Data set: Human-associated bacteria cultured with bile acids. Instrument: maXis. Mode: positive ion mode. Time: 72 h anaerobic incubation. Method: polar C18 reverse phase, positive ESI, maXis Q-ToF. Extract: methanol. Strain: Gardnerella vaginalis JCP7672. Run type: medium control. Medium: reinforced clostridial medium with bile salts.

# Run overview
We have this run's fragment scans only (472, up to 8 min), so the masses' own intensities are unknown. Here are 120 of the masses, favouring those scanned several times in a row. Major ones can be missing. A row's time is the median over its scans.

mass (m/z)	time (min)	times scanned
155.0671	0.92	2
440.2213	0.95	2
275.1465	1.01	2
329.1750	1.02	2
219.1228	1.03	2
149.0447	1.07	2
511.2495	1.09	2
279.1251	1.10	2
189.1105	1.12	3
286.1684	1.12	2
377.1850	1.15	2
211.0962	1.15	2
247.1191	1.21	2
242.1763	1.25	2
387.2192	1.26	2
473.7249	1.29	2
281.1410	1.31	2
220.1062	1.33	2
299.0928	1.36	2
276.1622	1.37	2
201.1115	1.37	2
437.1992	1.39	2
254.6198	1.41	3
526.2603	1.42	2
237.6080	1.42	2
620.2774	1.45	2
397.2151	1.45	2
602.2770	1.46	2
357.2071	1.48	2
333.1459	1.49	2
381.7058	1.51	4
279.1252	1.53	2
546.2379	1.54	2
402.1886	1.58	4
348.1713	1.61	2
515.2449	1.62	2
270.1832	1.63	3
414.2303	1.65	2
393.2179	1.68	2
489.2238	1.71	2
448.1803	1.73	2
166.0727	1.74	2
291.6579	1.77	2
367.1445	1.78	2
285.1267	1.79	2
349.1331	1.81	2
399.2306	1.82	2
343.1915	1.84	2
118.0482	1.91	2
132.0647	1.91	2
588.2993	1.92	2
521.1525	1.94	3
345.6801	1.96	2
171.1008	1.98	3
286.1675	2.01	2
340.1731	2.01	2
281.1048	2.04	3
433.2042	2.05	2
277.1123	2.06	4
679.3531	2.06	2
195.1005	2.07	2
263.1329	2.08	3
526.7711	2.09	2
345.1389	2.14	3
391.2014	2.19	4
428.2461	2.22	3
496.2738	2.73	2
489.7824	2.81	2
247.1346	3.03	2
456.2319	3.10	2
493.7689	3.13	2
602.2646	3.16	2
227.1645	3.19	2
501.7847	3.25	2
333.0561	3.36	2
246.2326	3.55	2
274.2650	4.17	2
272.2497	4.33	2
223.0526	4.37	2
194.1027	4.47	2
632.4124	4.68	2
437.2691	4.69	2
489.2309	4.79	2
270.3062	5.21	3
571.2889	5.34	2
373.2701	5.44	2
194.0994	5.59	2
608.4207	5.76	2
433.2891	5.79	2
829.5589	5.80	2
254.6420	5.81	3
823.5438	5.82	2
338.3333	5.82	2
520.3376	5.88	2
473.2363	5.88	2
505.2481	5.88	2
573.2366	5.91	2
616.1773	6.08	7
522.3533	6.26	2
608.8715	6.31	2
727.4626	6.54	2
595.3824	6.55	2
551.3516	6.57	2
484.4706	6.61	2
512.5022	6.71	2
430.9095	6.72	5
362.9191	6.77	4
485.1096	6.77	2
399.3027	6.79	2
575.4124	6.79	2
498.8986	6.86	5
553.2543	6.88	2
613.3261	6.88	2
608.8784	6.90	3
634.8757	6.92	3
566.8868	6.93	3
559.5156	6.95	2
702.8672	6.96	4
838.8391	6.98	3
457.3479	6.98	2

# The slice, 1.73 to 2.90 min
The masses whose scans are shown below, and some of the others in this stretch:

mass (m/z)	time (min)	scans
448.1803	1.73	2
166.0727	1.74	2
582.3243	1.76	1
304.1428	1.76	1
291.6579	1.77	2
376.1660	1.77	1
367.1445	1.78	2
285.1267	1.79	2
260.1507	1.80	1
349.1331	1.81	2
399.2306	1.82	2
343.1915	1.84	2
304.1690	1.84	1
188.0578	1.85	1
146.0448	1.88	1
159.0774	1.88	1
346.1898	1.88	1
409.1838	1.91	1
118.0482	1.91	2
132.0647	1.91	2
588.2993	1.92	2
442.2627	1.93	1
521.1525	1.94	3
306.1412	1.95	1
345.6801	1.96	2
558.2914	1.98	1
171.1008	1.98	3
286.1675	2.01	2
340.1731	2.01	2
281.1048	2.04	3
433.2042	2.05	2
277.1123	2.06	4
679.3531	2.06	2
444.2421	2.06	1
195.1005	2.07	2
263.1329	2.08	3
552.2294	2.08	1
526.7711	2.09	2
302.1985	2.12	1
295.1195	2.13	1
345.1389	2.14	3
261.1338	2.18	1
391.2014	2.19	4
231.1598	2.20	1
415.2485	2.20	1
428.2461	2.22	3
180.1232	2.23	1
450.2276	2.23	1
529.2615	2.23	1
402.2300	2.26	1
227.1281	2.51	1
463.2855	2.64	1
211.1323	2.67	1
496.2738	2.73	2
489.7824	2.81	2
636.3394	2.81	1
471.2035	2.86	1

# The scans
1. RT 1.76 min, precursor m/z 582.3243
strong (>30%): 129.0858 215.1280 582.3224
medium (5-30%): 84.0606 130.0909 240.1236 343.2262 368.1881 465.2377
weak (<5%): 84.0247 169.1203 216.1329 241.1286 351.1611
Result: Ion formula C26H44N7O8+; adduct and structure open. This scan alone may not settle the call.

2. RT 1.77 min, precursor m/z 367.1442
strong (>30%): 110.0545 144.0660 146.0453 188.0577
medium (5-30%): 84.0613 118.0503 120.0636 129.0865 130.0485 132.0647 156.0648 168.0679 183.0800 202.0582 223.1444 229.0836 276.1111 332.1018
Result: Small ions: 144.0660 C6H10NO3+, 132.0647 C5H10NO3+, 118.0503 C4H8NO3+.

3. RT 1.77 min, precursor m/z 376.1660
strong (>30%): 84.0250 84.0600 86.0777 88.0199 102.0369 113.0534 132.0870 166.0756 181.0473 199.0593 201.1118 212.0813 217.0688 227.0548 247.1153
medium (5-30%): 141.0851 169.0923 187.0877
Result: Ion formula probably C19H23FN3O4+. This scan alone may not settle the call.

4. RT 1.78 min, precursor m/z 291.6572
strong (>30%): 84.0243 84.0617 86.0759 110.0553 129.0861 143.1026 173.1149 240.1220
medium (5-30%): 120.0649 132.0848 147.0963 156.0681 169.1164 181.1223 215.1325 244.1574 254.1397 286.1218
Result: Unknown.

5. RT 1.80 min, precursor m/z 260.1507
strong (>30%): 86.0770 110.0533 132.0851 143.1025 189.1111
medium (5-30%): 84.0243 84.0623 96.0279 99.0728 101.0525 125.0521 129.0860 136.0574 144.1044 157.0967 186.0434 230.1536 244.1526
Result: No confident match or formula.

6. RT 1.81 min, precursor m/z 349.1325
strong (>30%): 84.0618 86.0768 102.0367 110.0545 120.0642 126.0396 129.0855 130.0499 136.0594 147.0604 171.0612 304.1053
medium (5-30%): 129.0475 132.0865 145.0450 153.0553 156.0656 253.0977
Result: Small ions: 153.0553 C8H9O3+, 130.0499 C5H8NO3+.

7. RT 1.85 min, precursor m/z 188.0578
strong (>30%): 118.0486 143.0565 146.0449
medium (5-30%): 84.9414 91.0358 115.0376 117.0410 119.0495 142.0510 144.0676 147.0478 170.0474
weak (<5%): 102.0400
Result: Ion formula probably C8H6N5O+. Possibly formed in the source. Much of the strong signal is not assigned to this ion.

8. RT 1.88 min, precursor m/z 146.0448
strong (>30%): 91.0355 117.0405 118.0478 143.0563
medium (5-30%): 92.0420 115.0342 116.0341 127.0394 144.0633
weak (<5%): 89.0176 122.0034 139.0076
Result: Small ions: 116.0341 C4H6NO3+.

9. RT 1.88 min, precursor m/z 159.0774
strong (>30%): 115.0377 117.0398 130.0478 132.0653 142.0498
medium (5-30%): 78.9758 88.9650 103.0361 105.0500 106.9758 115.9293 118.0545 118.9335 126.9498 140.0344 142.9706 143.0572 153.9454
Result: Mass differences fit NH3 to 142.0498, HCN to 132.0653. Small ions: 142.0498 C6H8NO3+, 132.0653 C5H10NO3+.

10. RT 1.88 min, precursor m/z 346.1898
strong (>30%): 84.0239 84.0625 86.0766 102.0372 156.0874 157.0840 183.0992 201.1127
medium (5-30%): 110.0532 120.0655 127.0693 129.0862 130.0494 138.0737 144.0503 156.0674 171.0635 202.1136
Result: Small ions: 130.0494 C5H8NO3+, 120.0655 C4H10NO3+.

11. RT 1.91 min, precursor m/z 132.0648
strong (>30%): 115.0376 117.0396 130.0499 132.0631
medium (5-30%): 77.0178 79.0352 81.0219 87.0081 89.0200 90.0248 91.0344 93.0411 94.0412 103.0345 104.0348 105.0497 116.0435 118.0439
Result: Ion formula probably C5H10NO3+. Possibly formed in the source.

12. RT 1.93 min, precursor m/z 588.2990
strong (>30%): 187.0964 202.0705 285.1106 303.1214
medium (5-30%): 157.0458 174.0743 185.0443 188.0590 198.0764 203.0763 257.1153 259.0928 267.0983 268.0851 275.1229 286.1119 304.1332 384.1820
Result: Ion formula probably C24H42N7O10+. This scan alone may not settle the call.
Peak formulas, by exact mass:
157.0458 C2H9N2O6+
185.0443 C8H9O5+
187.0964 C9H15O4+
188.0590 C10H8N2O2+•
202.0705 C8H12NO5+
257.1153 C12H13N6O+
268.0851 C15H12N2O3+•
275.1229 C11H19N2O6+

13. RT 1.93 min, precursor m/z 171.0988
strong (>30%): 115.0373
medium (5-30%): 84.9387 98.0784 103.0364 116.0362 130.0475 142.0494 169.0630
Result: Ion formula probably C7H16NaO3+.
Peak formulas, by exact mass:
115.0373 C3H8NaO3+ loss of C4H8
Chance of each structure for C7H16O3 [M+Na]+:
3-[(2-methylpropan-2-yl)oxy]propane-1,2-diol, CC(C)(C)OCC(O)CO 29%
2-[(2-methylpropan-2-yl)oxy]propane-1,3-diol, CC(C)(C)OC(CO)CO 6%
other 65%

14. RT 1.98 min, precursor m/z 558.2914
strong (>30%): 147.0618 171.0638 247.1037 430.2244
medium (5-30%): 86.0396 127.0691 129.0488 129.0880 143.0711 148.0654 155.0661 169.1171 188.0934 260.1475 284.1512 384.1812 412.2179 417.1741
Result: Small ions: 143.0711 C7H11O3+.

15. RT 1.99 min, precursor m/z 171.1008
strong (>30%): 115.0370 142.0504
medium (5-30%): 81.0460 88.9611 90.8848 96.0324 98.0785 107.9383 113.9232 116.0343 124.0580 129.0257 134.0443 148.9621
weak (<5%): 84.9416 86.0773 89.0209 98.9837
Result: Mass differences fit C4H8 to 115.0370.

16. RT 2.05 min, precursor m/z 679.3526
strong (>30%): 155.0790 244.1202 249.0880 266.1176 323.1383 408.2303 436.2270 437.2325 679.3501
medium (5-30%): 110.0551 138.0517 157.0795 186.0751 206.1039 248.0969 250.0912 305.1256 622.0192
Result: Ion formula probably C29H47N10O9+. This scan alone may not settle the call.
Peak formulas, by exact mass:
186.0751 C8H12NO4+
206.1039 C9H12N5O+
244.1202 C12H14N5O+
266.1176 C17H16NO2+
679.3501 C29H47N10O9+ (precursor)
Chance of each structure for C29H46N10O9 [M+H]+:
CC(C)CC(NC(=O)CNC(=O)C(CCC(N)=O)NC(=O)C(N)Cc1cnc[nH]1)C(=O)N1CCCC1C(=O)NC(CCC(N)=O)C(=O)O 25%
CC(NC(=O)C(NC(=O)C(Cc1cnc[nH]1)NC(=O)C(N)CCC(N)=O)C(C)C)C(=O)N1CCCC1C(=O)NC(CCC(N)=O)C(=O)O (in silico) 4%
other 71%

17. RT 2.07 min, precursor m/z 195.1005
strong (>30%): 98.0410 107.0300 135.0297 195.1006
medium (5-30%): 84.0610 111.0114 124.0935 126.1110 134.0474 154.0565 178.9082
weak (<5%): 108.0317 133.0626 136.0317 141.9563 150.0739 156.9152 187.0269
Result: Ion formula probably C11H15O3+. This scan alone may not settle the call. Much of the strong signal is not assigned to this ion.

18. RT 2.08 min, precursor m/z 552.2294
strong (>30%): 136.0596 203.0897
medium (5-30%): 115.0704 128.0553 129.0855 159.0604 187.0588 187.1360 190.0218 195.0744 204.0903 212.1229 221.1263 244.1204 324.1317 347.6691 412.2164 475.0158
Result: Likely formula C24H33N5O10 ([M+H]+, ion C24H34N5O10+). Likely class: Polypeptides. This scan alone may not settle the call.
Peak formulas, by exact mass:
136.0596 C4H10NO4+
212.1229 C6H18N3O5+
Chance of each structure for C24H33N5O10 [M+H]+:
CC(NC(=O)C(N)CC(=O)O)C(=O)NC(Cc1ccc(O)cc1)C(=O)N1CCCC1C(=O)NC(CO)C(=O)O 44%
other 56%

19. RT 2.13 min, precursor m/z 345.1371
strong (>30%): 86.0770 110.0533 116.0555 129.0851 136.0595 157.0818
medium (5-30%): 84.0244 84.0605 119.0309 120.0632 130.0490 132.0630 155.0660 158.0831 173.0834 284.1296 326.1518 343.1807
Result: Small ions: 130.0490 C5H8NO3+.

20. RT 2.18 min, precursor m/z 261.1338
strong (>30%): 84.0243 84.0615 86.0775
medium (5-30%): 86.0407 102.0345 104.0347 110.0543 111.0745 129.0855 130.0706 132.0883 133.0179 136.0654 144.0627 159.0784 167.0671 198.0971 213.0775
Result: Small ions: 102.0345 C7H4N+.

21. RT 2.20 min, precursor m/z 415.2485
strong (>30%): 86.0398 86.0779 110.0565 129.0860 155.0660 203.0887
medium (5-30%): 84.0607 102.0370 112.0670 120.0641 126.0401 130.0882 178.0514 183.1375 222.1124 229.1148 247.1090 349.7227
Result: No confident match or formula.

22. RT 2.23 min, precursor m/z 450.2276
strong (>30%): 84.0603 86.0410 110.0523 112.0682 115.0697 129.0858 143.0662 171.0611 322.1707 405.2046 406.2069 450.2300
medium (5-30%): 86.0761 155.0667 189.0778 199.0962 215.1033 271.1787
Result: Mass differences fit CH3NO to 405.2046.

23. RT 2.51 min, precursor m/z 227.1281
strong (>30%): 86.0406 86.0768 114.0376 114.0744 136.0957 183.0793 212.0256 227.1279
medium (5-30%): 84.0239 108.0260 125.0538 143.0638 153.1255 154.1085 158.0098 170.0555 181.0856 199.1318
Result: Ion formula probably C12H19O4+. This spectrum alone may not be enough to confirm it. Much of the strong signal is not assigned to this ion.

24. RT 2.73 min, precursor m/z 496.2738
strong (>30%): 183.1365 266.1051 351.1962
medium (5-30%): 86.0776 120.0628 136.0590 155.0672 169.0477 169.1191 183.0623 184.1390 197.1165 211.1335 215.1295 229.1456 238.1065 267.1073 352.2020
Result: Ion formula probably C23H38N5O7+. This scan alone may not settle the call.
Peak formulas, by exact mass:
169.0477 C6H7N3O3+•
197.1165 C11H17O3+
211.1335 C12H19O3+
215.1295 C12H15N4+
229.1456 C13H17N4+
238.1065 C12H16NO4+
351.1962 C21H25N3O2+•

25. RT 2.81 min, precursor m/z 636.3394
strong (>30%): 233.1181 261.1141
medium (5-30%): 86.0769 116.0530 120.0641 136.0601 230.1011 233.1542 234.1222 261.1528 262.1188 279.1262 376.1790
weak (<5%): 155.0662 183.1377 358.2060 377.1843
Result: Likely formula C34H45N5O7 ([M+H]+, ion C34H46N5O7+). This scan alone may not settle the call.
Peak formulas, by exact mass:
136.0601 C4H10NO4+
155.0662 C3H11N2O5+
183.1377 C11H19O2+
233.1181 C14H17O3+
233.1542 C15H21O2+
261.1141 C16H13N4+
279.1262 C18H17NO2+•

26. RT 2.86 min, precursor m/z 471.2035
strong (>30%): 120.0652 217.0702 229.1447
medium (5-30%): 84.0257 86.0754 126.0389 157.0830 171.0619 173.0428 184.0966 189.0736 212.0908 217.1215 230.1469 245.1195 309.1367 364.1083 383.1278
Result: Small ions: 120.0652 C4H10NO3+.

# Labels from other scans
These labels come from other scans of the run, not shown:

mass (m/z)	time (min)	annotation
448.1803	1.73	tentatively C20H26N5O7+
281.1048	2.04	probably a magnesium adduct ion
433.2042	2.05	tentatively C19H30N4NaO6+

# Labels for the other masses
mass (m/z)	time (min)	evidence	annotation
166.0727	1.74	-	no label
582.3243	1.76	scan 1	probably C26H44N7O8+
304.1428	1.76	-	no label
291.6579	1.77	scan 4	no label
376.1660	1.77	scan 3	tentatively C19H23FN3O4+
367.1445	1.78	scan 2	no label
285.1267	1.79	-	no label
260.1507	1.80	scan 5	no label
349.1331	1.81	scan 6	no label
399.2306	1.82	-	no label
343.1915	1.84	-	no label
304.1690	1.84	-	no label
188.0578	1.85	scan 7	tentatively C8H6N5O+ (the spectrum may be mixed)
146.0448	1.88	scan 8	no label
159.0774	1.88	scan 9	no label
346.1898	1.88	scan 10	no label
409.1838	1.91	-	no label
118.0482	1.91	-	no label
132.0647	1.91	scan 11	tentatively C5H10NO3+
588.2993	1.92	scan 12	tentatively C24H42N7O10+
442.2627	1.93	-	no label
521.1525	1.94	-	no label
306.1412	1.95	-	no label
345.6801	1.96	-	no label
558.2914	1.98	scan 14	no label
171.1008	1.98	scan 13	tentatively C7H16NaO3+
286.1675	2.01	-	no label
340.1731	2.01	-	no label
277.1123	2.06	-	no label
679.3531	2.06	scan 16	tentatively C29H47N10O9+
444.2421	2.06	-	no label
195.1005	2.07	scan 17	tentatively C11H15O3+ (the spectrum may be mixed)
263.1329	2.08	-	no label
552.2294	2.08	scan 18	probably C24H33N5O10 [M+H]+
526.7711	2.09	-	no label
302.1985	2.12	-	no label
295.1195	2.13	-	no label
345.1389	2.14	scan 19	no label
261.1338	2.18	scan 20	no label
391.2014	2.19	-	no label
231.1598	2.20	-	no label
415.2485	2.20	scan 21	no label
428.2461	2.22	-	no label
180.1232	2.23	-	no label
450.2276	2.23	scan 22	no label
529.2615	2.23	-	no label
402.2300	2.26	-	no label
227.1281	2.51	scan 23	tentatively C12H19O4+ (the spectrum may be mixed)
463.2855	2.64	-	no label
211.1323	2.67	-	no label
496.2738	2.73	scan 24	tentatively C23H38N5O7+
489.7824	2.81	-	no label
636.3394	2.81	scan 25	probably C34H45N5O7 [M+H]+
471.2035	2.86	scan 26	no label